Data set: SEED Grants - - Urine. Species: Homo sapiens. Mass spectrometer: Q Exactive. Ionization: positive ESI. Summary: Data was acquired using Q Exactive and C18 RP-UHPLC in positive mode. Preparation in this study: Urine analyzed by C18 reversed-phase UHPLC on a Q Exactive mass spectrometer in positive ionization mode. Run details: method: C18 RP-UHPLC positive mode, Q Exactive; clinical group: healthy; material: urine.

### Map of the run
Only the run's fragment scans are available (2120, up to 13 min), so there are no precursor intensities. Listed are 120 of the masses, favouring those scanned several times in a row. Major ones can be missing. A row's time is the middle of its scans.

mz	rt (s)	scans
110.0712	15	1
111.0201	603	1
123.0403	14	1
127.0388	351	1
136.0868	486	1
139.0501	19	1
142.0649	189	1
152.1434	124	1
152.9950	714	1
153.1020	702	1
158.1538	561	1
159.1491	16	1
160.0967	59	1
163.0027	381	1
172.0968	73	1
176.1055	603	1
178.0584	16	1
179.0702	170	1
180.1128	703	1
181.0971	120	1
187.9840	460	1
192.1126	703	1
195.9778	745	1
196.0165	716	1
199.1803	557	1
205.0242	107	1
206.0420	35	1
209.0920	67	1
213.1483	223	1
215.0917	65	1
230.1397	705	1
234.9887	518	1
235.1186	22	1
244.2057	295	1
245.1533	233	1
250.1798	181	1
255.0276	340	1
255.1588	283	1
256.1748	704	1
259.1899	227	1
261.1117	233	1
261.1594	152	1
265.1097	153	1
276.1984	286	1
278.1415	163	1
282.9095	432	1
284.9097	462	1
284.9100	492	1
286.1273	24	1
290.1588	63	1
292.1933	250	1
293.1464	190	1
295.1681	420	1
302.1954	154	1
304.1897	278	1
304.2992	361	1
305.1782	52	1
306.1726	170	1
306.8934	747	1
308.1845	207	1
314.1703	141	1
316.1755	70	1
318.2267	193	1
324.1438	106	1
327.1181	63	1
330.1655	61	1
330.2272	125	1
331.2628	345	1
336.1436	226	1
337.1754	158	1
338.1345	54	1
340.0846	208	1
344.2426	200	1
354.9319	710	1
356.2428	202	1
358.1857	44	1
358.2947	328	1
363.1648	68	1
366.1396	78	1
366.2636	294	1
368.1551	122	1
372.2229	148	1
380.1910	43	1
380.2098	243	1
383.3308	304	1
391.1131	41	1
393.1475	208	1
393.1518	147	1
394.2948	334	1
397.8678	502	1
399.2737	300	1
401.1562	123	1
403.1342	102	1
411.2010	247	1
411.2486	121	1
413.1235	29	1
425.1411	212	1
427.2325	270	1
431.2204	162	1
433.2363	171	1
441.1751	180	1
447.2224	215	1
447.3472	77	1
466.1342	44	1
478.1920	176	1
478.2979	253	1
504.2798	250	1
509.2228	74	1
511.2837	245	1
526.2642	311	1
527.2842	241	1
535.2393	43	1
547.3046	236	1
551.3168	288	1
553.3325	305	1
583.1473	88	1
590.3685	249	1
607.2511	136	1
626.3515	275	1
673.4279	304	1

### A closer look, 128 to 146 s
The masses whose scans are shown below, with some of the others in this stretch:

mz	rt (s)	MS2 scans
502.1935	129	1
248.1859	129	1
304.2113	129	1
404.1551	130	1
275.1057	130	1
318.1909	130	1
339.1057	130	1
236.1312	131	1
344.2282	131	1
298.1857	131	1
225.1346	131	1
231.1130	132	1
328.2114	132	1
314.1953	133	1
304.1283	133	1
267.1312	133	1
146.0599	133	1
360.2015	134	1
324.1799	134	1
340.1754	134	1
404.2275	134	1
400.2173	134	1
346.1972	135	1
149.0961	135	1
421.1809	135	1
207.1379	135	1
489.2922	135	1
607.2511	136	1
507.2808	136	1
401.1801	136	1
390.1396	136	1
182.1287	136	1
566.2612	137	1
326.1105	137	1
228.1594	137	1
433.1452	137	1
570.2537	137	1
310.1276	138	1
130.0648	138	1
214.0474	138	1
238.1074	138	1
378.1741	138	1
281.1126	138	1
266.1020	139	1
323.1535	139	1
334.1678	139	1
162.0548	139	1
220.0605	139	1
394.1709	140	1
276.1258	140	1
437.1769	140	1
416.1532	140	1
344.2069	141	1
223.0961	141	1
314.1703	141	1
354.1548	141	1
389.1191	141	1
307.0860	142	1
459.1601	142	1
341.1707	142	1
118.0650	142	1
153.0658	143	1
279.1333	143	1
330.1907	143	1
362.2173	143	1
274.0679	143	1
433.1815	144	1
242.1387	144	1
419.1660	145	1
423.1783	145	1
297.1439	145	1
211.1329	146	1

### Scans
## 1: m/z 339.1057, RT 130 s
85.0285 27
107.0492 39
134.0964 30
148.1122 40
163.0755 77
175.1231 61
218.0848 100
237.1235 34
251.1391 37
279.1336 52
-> Fragments with one fitting formula: 148.1122 C10H14N+, 134.0964 C9H12N+, 107.0492 C7H7O+, 85.0285 C4H5O2+.

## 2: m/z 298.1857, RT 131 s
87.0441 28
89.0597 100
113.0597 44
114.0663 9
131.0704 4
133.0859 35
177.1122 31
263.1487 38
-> C12H28NO7+; most likely C12H24O7 as [M+NH4]+. No structure assigned. Likely class: Organooxygen compounds.
Structure candidates for C12H24O7 [M+NH4]+, most likely first: 0.15 O=CCOCCOCCOCCOCCOCCO | 0.08 1,4,7,10,13,16-hexaoxacyclooctadecan-2-ol, OC1COCCOCCOCCOCCOCCO1 | 0.07 1,4,7,10,13-pentaoxacycloheptadecane-15,16-diol, OC1COCCOCCOCCOCCOCC1O | 0.06 O=C(CCCO)OCCOCCOCCOCCO (in silico) | 0.64 other
Peaks: 263.1487 = C12H23O6+ | 177.1122 = C8H17O4+ | 133.0859 = C6H13O3+ | 131.0704 = C6H11O3+ | 113.0597 = C6H9O2+ | 89.0597 = C4H9O2+ | 87.0441 = C4H7O2+

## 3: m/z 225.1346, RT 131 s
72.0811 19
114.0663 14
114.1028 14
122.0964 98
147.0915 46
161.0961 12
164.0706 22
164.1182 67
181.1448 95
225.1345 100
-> Best ion formula, uncertain: C10H17N4O2+. The call may need more than this one scan.
Peaks: 225.1345 = C10H17N4O2+ (precursor) | 181.1448 = C9H17N4+ | 164.1182 = C9H14N3+ | 164.0706 = C9H10NO2+ | 147.0915 = C9H11N2+ | 122.0964 = C8H12N+ | 114.1028 = C5H12N3+ | 114.0663 = C4H8N3O+ | 72.0811 = C4H10N+

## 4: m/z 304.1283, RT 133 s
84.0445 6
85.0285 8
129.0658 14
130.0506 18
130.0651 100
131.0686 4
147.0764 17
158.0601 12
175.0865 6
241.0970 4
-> [M+H]+ of C15H17N3O4, probably indol-3-ylacetylglutamine, NC(=O)CCC(NC(=O)Cc1c[nH]c2ccccc12)C(=O)O. Likely class: Carboxylic acids and derivatives.
Structure candidates for C15H17N3O4 [M+H]+, most likely first: 0.72 indol-3-ylacetylglutamine, NC(=O)CCC(NC(=O)Cc1c[nH]c2ccccc12)C(=O)O | 0.28 other
Peaks: 175.0865 = C10H11N2O+ (piece *NC(=O)Cc1c[nH]c2ccccc12) | 158.0601 = C10H8NO+ (piece *C(=O)Cc1c[nH]c2ccccc12) | 147.0764 = C5H11N2O3+ (piece *NC(CCC(N)=O)C(=O)O) | 130.0651 = C9H8N+ indolylmethyl (quinolinium) | 130.0506 = C5H8NO3+ (piece *C(CCC(N)=O)C(=O)O) | 129.0658 = C5H9N2O2+ | 85.0285 = C4H5O2+ | 84.0445 = C4H6NO+

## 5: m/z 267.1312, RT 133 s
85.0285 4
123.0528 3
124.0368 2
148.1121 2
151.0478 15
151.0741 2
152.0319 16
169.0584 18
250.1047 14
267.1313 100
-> Likely hexanoylglutamine, CCCCCC(=O)NC(CCC(N)=O)C(=O)O or a close isomer (C11H20N2O4, [M+Na]+). Likely class: Carboxylic acids and derivatives.
Structure candidates for C11H20N2O4 [M+Na]+, most likely first: 0.36 hexanoylglutamine, CCCCCC(=O)NC(CCC(N)=O)C(=O)O | 0.07 isocaproylglutamine, CC(C)CCC(=O)NC(CCC(N)=O)C(=O)O | 0.57 other
Peaks: 267.1313 = C11H20N2NaO4+ (precursor) | 250.1047 = C11H17NNaO4+ | 169.0584 = C5H10N2NaO3+ | 152.0319 = C5H7NNaO3+ | 151.0478 = C5H8N2NaO2+ | 148.1121 = C10H14N+ | 124.0368 = C4H7NNaO2+ | 123.0528 = C4H8N2NaO+ | 85.0285 = C4H5O2+

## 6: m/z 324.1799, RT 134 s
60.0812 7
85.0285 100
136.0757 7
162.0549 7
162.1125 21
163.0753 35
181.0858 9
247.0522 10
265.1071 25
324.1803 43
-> C17H26NO5+; most likely C17H25NO5 as [M+H]+. No structure assigned. Likely class: Fatty Acyls.
Peaks: 324.1803 = C17H26NO5+ (precursor) | 265.1071 = C14H17O5+ | 181.0858 = C10H13O3+ | 163.0753 = C10H11O2+ | 162.1125 = C7H16NO3+ | 162.0549 = C9H8NO2+ | 136.0757 = C8H10NO+ | 85.0285 = C4H5O2+ | 60.0812 = C3H10N+

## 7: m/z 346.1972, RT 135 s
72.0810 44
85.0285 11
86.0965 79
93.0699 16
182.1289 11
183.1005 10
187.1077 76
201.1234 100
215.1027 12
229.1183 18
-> C15H28N3O6+; most likely C15H27N3O6 as [M+H]+. No structure assigned.
Peaks: 229.1183 = C10H17N2O4+ | 215.1027 = C9H15N2O4+ | 201.1234 = C9H17N2O3+ | 187.1077 = C8H15N2O3+ | 182.1289 = C9H16N3O+ | 93.0699 = C7H9+ | 86.0965 = C5H12N+ | 85.0285 = C4H5O2+ | 72.0810 = C4H10N+

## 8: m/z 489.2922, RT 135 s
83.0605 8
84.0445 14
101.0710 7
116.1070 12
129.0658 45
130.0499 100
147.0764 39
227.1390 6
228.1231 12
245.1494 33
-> Appears at about the same time as scan 5, and the two masses fit one molecule, C11H20N2O4, as [M+Na]+ there and [2M+H]+ here. So this ion is probably C22H41N4O8+.
Peaks: 245.1494 = C11H21N2O4+ | 228.1231 = C11H18NO4+ | 227.1390 = C11H19N2O3+ | 147.0764 = C5H11N2O3+ | 130.0499 = C5H8NO3+ | 129.0658 = C5H9N2O2+ | 116.1070 = C6H14NO+ | 101.0710 = C4H9N2O+ | 84.0445 = C4H6NO+ | 83.0605 = C4H7N2+

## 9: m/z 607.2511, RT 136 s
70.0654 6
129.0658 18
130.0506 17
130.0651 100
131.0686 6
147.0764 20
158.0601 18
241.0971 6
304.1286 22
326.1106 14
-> Appears at about the same time as scan 4, and together they fit one molecule, C15H17N3O4, as [M+H]+ there and [2M+H]+ here. So this ion is probably C30H35N6O8+.
Peaks: 304.1286 = C15H18N3O4+ | 241.0971 = C14H13N2O2+ | 158.0601 = C10H8NO+ | 147.0764 = C5H11N2O3+ | 130.0651 = C9H8N+ | 130.0506 = C5H8NO3+ | 129.0658 = C5H9N2O2+ | 70.0654 = C4H8N+

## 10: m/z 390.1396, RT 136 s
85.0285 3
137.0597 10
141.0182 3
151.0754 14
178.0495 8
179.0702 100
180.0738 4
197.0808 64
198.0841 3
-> C16H24NO10+; most likely C16H20O10 as [M+NH4]+. No structure assigned. Likely class: Organooxygen compounds.
Structure candidates for C16H20O10 [M+NH4]+, most likely first: 0.18 COc1cc(O)cc(CCC(=O)OC2OC(C(=O)O)C(O)C(O)C2O)c1 | 0.82 other
Peaks: 197.0808 = C10H13O4+ | 179.0702 = C10H11O3+ | 178.0495 = C9H8NO3+ | 151.0754 = C9H11O2+ | 137.0597 = C8H9O2+

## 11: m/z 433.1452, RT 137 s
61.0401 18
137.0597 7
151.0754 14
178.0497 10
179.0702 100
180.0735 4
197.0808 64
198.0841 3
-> Tentative formulas, best first: C17H25N2O11+, score 0.67. Top candidate: [M+H]+ of C17H24N2O11. Under C17H25N2O11+: fragments: 197.0808 C10H13O4+, 179.0702 C10H11O3+, 178.0497 C9H8NO3+, 151.0754 C9H11O2+, 137.0597 C8H9O2+.

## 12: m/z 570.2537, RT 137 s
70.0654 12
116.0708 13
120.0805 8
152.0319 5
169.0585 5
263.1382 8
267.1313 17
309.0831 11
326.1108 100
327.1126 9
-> Fragments with one fitting formula: 120.0805 C8H10N+, 116.0708 C5H10NO2+, 70.0654 C4H8N+.

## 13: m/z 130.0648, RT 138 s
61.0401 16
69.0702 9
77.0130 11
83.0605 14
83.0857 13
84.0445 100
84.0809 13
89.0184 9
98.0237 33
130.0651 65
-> Best ion formula, uncertain: C9H8N+. May be an in-source fragment. Much of the strong signal is not assigned to this ion.

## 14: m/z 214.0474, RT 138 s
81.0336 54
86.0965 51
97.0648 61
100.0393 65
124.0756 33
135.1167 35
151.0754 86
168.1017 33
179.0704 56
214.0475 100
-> Best ion formula, uncertain: C10H9NNaO3+. This ion alone may not settle the call.

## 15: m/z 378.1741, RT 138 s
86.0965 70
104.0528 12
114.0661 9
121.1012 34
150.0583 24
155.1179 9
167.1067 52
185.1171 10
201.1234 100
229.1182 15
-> Best ion formula, uncertain: C16H28NO9+. This scan alone may not settle the call.
Peaks: 185.1171 = C10H17O3+ | 167.1067 = C10H15O2+ | 121.1012 = C9H13+

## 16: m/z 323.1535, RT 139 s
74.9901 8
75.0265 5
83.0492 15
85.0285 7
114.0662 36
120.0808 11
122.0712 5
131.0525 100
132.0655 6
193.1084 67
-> Tentative formulas, best first: C15H23N4O2S+, score 0.34. Fragments with one fitting formula: 120.0808 C8H10N+, 114.0662 C4H8N3O+, 85.0285 C4H5O2+, 83.0492 C5H7O+.

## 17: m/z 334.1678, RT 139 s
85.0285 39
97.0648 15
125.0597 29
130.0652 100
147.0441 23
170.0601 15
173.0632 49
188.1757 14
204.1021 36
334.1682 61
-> Tentative formulas, best first: C15H28NO5S+, score 0.31. Fragments with one fitting formula: 130.0652 C9H8N+, 125.0597 C7H9O2+, 97.0648 C6H9O+, 85.0285 C4H5O2+.

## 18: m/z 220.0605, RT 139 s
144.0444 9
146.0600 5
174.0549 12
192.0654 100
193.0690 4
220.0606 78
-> [M+H]+ of C11H9NO4; best candidate, uncertain: 4-hydroxy-8-methoxyquinoline-2-carboxylic acid, COc1cccc2c(O)cc(C(=O)O)nc12. Likely class: Quinolines and derivatives.
Structure candidates for C11H9NO4 [M+H]+, most likely first: 0.56 4-hydroxy-8-methoxyquinoline-2-carboxylic acid, COc1cccc2c(O)cc(C(=O)O)nc12 | 0.44 other
Peaks: 220.0606 = C11H10NO4+ (precursor) | 192.0654 = C10H10NO3+ | 174.0549 = C10H8NO2+ | 146.0600 = C9H8NO+ | 144.0444 = C9H6NO+

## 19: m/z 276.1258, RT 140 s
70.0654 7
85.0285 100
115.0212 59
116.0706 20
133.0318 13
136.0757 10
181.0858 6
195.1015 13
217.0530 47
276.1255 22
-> Ion formula C12H22NO4S+; adduct and structure open. This scan alone may not settle the call.
Peaks: 276.1255 = C12H22NO4S+ (precursor) | 217.0530 = C9H13O4S+ | 195.1015 = C11H15O3+ | 181.0858 = C10H13O3+ | 133.0318 = C5H9O2S+ | 115.0212 = C5H7OS+ | 85.0285 = C4H5O2+

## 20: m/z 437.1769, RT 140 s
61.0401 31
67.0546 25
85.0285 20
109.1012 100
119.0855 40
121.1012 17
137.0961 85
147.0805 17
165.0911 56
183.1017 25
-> Tentative formulas, best first: C17H29N2O11+, score 0.55. Top candidate: [M+H]+ of C17H28N2O11. Under C17H29N2O11+: fragments: 183.1017 C10H15O3+, 165.0911 C10H13O2+, 147.0805 C10H11O+, 137.0961 C9H13O+, 121.1012 C9H13+, 119.0855 C9H11+, 109.1012 C8H13+, 85.0285 C4H5O2+, 67.0546 C5H7+.

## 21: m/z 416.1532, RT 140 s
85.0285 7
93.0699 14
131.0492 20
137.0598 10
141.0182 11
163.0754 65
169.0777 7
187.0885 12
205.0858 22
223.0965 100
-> C18H26NO10+; most likely C18H22O10 as [M+NH4]+. No structure assigned. Likely class: Organooxygen compounds.
Structure candidates for C18H22O10 [M+NH4]+, most likely first: 0.25 COc1cc(CC2CCC(=O)O2)ccc1OC1OC(C(=O)O)C(O)C(O)C1O | 0.07 COc1ccc(CC2CCC(=O)O2)cc1OC1OC(C(=O)O)C(O)C(O)C1O | 0.68 other
Peaks: 223.0965 = C12H15O4+ | 205.0858 = C12H13O3+ | 163.0754 = C10H11O2+ | 141.0182 = C6H5O4+ | 137.0598 = C8H9O2+ | 131.0492 = C9H7O+ | 93.0699 = C7H9+ | 85.0285 = C4H5O2+

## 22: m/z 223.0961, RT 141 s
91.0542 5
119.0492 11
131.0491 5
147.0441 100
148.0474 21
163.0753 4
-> C12H15O4+; most likely C12H14O4 as [M+H]+. No structure assigned. Likely class: Cinnamic acids and derivatives.
Structure candidates for C12H14O4 [M+H]+, most likely first: 0.21 3-hydroxypropyl 3-(4-hydroxyphenyl)prop-2-enoate, O=C(C=Cc1ccc(O)cc1)OCCCO | 0.16 O=C(C=Cc1ccc(O)cc1)CC(O)CO (in silico) | 0.63 other
Peaks: 163.0753 = C10H11O2+ | 147.0441 = C9H7O2+ | 131.0491 = C9H7O+ | 119.0492 = C8H7O+ | 91.0542 = C7H7+

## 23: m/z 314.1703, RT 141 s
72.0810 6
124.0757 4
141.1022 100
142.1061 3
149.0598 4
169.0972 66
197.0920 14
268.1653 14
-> C14H24N3O5+; most likely C14H23N3O5 as [M+H]+. No structure assigned. Likely class: Carboxylic acids and derivatives.
Peaks: 268.1653 = C13H22N3O3+ | 197.0920 = C9H13N2O3+ | 169.0972 = C8H13N2O2+ | 149.0598 = C9H9O2+ | 141.1022 = C7H13N2O+ | 72.0810 = C4H10N+

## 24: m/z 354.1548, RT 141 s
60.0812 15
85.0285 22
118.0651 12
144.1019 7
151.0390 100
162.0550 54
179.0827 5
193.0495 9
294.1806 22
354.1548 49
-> Best ion formula, uncertain: C17H24NO7+.
Peaks: 354.1548 = C17H24NO7+ (precursor) | 193.0495 = C10H9O4+ | 162.0550 = C9H8NO2+ | 151.0390 = C8H7O3+ | 144.1019 = C7H14NO2+ | 118.0651 = C8H8N+ | 85.0285 = C4H5O2+ | 60.0812 = C3H10N+

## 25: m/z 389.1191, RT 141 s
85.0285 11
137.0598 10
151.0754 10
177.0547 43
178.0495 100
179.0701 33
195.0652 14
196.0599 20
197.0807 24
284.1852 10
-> C15H21N2O10+; most likely C15H17NO10 as [M+NH4]+. No structure assigned.
Structure candidates for C15H17NO10 [M+NH4]+, most likely first: 0.50 COc1ccc2c(c1)OC(OC1OC(C(=O)O)C(O)C(O)C1O)C(=O)N2 | 0.03 Cc1ccc2c(c1)OC(OC1OC(C(=O)O)C(O)C(O)C1O)C(=O)N2O (in silico) | 0.47 other
Peaks: 197.0807 = C10H13O4+ | 196.0599 = C9H10NO4+ | 195.0652 = C10H11O4+ | 179.0701 = C10H11O3+ | 178.0495 = C9H8NO3+ | 177.0547 = C10H9O3+ | 151.0754 = C9H11O2+ | 137.0598 = C8H9O2+ | 85.0285 = C4H5O2+

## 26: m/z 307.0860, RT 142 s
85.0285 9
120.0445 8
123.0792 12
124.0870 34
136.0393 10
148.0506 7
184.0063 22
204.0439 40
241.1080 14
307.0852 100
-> [M+H]+ of C13H14N4O3S; best candidate, uncertain: Cc1cc(C)nc(NS(=O)(=O)c2ccc(NC=O)cc2)n1. Likely class: Benzene and substituted derivatives.
Structure candidates for C13H14N4O3S [M+H]+, most likely first: 0.69 Cc1cc(C)nc(NS(=O)(=O)c2ccc(NC=O)cc2)n1 | 0.31 other
Peaks: 307.0852 = C13H15N4O3S+ (precursor) | 241.1080 = C13H13N4O+ | 204.0439 = C6H10N3O3S+ | 184.0063 = C7H6NO3S+ | 148.0506 = C7H6N3O+ | 136.0393 = C7H6NO2+ | 124.0870 = C6H10N3+ | 123.0792 = C6H9N3+• | 120.0445 = C7H6NO+ | 85.0285 = C4H5O2+

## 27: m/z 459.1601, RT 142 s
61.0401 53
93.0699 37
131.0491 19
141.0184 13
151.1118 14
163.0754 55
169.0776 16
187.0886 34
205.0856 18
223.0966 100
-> Fragments with one fitting formula: 151.1118 C10H15O+, 141.0184 C6H5O4+, 93.0699 C7H9+.

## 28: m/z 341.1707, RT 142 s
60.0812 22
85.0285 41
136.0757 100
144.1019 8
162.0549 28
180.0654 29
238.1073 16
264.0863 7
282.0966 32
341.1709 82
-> Best ion formula, uncertain: C16H25N2O6+.
Peaks: 341.1709 = C16H25N2O6+ (precursor) | 282.0966 = C13H16NO6+ | 264.0863 = C13H14NO5+ | 238.1073 = C12H16NO4+ | 180.0654 = C9H10NO3+ | 162.0549 = C9H8NO2+ | 144.1019 = C7H14NO2+ | 136.0757 = C8H10NO+ | 85.0285 = C4H5O2+ | 60.0812 = C3H10N+

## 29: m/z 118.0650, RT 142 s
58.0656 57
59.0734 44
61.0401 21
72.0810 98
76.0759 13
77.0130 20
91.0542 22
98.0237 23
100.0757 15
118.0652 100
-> Best ion formula, uncertain: C8H8N+.

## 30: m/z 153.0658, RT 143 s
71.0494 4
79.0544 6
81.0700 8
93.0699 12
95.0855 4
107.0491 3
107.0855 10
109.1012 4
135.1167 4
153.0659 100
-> Ion formula C7H9N2O2+; adduct and structure open.

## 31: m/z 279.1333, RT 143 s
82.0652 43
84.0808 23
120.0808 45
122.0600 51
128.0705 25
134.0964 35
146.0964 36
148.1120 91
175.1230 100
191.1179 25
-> Best ion formula, uncertain: C14H19N2O4+.
Peaks: 191.1179 = C11H15N2O+ | 175.1230 = C11H15N2+ | 148.1120 = C10H14N+ | 146.0964 = C10H12N+ | 134.0964 = C9H12N+ | 128.0705 = C6H10NO2+ | 122.0600 = C7H8NO+ | 120.0808 = C8H10N+ | 84.0808 = C5H10N+ | 82.0652 = C5H8N+

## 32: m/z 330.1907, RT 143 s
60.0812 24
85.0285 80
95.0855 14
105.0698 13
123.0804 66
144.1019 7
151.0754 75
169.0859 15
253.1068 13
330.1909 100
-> [M+H]+ of CAR 9:2;O2, C16H27NO6 (rule-based lipid annotation).
Peaks: 330.1909 = C16H28NO6+ (precursor) | 253.1068 = C13H17O5+ | 169.0859 = C9H13O3+ | 151.0754 = C9H11O2+ | 144.1019 = C7H14NO2+ | 123.0804 = C8H11O+ | 105.0698 = C8H9+ | 95.0855 = C7H11+ | 85.0285 = C4H5O2+ | 60.0812 = C3H10N+

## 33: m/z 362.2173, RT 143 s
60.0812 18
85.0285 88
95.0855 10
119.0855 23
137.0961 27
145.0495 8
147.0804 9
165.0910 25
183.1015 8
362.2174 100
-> A weak lead: CAR 10:1;O3, C17H31NO7, [M+H]+.
Peaks: 362.2174 = C17H32NO7+ (precursor) | 183.1015 = C10H15O3+ | 165.0910 = C10H13O2+ | 147.0804 = C10H11O+ | 145.0495 = C6H9O4+ | 137.0961 = C9H13O+ | 119.0855 = C9H11+ | 95.0855 = C7H11+ | 85.0285 = C4H5O2+ | 60.0812 = C3H10N+

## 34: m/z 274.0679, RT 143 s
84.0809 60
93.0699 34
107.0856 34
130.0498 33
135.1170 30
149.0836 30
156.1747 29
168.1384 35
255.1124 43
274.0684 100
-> C12H13NNaO5+; most likely C12H13NO5 as [M+Na]+. No structure assigned. This scan alone may not settle the call.
Peaks: 274.0684 = C12H13NNaO5+ (precursor) | 149.0836 = C9H11NO+• | 130.0498 = C5H8NO3+ | 107.0856 = C8H11+ | 93.0699 = C7H9+ | 84.0809 = C5H10N+

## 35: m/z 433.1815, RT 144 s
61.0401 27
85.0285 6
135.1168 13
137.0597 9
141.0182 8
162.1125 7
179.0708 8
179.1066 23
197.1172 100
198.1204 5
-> Best ion formula, uncertain: C18H29N2O10+. This ion alone may not settle the call.
Peaks: 197.1172 = C11H17O3+ | 179.1066 = C11H15O2+ | 179.0708 = C10H11O3+ | 162.1125 = C7H16NO3+ | 141.0182 = C6H5O4+ | 137.0597 = C8H9O2+ | 135.1168 = C10H15+ | 85.0285 = C4H5O2+

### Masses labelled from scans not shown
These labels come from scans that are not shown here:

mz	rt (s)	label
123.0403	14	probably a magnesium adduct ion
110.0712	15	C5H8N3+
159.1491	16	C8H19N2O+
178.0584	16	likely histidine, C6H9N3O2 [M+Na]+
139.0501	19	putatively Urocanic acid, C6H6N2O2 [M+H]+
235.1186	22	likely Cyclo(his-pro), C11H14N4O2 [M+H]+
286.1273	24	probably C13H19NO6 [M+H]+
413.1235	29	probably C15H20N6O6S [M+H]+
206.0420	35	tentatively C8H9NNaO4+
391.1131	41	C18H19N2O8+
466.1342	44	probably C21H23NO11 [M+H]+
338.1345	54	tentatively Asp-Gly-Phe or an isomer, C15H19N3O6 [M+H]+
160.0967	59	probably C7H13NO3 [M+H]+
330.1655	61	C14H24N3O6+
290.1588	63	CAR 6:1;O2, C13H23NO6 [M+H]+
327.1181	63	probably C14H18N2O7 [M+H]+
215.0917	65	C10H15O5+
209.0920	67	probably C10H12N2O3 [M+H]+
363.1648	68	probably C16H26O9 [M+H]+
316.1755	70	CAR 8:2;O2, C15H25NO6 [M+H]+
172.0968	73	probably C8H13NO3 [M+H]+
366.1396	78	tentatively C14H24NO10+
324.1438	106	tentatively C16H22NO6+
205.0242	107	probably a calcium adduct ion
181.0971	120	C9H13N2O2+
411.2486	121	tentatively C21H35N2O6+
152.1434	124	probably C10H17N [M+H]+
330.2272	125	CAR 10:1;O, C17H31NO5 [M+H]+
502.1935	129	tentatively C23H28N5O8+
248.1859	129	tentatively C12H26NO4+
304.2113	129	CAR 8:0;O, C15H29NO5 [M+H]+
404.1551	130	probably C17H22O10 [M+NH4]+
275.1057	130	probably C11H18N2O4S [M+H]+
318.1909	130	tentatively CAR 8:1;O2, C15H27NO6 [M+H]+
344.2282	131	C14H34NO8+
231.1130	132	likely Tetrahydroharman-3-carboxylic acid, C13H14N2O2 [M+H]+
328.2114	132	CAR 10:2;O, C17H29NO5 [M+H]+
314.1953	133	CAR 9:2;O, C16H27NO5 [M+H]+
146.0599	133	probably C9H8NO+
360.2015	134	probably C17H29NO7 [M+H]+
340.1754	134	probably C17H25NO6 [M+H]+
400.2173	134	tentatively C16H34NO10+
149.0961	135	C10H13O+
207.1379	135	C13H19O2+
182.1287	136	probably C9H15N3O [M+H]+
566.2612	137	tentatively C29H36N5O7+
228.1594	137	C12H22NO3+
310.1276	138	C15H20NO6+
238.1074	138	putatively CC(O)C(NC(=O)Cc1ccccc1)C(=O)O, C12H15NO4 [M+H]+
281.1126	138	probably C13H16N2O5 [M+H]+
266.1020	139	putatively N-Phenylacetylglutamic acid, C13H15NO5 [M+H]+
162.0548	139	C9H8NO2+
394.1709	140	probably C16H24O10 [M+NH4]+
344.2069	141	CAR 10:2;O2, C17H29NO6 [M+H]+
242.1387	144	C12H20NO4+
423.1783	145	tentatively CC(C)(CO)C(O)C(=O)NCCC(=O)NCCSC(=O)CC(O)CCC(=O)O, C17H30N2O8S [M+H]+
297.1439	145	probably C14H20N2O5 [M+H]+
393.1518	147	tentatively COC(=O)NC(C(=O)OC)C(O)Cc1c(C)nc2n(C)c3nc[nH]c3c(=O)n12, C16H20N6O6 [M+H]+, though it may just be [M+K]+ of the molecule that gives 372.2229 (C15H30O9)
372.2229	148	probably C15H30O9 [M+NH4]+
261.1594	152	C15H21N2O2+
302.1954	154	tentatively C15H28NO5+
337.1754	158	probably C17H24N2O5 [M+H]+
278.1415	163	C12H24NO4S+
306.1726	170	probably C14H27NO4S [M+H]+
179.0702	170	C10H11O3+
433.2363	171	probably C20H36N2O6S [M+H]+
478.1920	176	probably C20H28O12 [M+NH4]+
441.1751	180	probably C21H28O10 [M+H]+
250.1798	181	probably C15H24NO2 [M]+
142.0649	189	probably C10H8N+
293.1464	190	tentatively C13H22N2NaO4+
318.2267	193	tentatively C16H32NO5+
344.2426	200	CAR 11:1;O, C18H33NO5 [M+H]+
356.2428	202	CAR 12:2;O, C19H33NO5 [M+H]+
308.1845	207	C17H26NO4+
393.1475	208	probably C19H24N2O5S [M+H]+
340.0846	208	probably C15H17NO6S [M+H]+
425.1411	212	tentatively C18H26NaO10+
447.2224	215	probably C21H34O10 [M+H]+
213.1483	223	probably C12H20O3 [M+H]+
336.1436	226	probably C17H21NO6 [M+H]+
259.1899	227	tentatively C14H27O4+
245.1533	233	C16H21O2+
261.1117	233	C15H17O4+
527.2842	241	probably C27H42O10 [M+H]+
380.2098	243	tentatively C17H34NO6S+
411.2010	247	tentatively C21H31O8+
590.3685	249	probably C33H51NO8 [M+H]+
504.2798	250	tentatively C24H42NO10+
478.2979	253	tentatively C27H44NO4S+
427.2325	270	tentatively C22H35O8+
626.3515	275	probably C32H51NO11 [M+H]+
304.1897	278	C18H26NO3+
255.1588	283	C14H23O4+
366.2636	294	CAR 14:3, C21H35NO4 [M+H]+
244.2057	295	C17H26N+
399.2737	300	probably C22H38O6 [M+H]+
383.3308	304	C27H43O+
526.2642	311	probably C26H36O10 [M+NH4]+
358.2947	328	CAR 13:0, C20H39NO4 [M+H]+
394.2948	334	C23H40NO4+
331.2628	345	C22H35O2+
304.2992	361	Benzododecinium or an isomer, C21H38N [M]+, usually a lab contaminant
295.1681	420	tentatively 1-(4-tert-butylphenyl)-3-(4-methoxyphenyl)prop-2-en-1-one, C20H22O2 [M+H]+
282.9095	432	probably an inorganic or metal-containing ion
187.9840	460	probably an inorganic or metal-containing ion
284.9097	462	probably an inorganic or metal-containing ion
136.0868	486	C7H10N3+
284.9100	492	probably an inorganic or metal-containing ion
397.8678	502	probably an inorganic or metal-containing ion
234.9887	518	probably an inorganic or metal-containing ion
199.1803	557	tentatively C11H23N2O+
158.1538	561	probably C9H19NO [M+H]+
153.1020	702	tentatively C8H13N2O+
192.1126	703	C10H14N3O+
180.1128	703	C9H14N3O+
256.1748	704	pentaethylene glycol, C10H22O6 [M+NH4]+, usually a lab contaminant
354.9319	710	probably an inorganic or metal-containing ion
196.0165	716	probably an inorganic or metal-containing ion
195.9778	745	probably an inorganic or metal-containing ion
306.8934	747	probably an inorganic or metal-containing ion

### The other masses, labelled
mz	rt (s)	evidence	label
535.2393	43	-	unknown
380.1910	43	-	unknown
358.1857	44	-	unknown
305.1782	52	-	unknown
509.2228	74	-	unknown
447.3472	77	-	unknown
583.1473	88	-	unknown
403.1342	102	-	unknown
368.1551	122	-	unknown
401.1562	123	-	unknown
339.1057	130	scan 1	unknown
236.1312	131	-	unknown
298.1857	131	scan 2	probably C12H24O7 [M+NH4]+
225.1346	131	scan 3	tentatively C10H17N4O2+
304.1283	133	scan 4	likely indol-3-ylacetylglutamine, C15H17N3O4 [M+H]+
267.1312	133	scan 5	likely hexanoylglutamine or an isomer, C11H20N2O4 [M+Na]+
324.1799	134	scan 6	probably C17H25NO5 [M+H]+
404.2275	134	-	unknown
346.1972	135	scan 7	probably C15H27N3O6 [M+H]+
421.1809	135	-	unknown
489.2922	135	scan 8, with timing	probably [2M+H]+ of the molecule that gives 267.1312 (likely hexanoylglutamine or an isomer)
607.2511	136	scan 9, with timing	probably [2M+H]+ of the molecule that gives 304.1283 (likely indol-3-ylacetylglutamine)
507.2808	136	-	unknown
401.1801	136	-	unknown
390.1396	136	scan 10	probably C16H20O10 [M+NH4]+
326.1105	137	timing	probably [M+Na]+ of the molecule that gives 304.1283 (likely indol-3-ylacetylglutamine)
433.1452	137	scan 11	unknown
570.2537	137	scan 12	unknown
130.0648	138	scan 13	tentatively C9H8N+ (the spectrum may be mixed)
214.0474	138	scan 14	tentatively C10H9NNaO3+
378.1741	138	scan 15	tentatively C16H28NO9+
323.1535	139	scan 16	unknown
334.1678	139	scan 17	unknown
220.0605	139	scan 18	tentatively 4-hydroxy-8-methoxyquinoline-2-carboxylic acid, C11H9NO4 [M+H]+
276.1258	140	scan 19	probably C12H22NO4S+
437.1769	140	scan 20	unknown
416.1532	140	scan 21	probably C18H22O10 [M+NH4]+
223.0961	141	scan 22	probably C12H14O4 [M+H]+
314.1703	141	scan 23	probably C14H23N3O5 [M+H]+
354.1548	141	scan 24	tentatively C17H24NO7+
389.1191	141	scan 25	probably C15H17NO10 [M+NH4]+
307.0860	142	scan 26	tentatively Cc1cc(C)nc(NS(=O)(=O)c2ccc(NC=O)cc2)n1, C13H14N4O3S [M+H]+
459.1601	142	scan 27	unknown
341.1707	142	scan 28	tentatively C16H25N2O6+
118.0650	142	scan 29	tentatively C8H8N+
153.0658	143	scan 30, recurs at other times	probably C7H9N2O2+ (perhaps background, or a peak's tail)
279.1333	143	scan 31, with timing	probably [M+H-H2O]+ of the molecule that gives 297.1439 (C14H20N2O5)
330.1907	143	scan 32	CAR 9:2;O2, C16H27NO6 [M+H]+
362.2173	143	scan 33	tentatively CAR 10:1;O3, C17H31NO7 [M+H]+
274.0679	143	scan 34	probably C12H13NO5 [M+Na]+
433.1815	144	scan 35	tentatively C18H29N2O10+
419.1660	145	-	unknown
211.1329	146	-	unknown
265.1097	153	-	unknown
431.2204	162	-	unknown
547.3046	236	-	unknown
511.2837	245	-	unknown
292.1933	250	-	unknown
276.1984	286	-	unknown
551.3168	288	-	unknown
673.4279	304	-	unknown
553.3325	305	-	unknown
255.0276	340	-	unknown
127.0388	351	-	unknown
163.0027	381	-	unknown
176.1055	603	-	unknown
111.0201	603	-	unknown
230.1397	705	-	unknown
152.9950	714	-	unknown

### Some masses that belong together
- At 133 s, 3 masses probably come from one molecule, likely indol-3-ylacetylglutamine (C15H17N3O4): 304.1283 [M+H]+, 326.1105 [M+Na]+ and 607.2511 [2M+H]+.
- At 133 s, 2 masses probably come from one molecule, likely hexanoylglutamine or an isomer (C11H20N2O4): 267.1312 [M+Na]+ and 489.2922 [2M+H]+.
- At 145 s, 2 masses probably come from one molecule, C14H20N2O5: 297.1439 [M+H]+ and 279.1333 [M+H-H2O]+.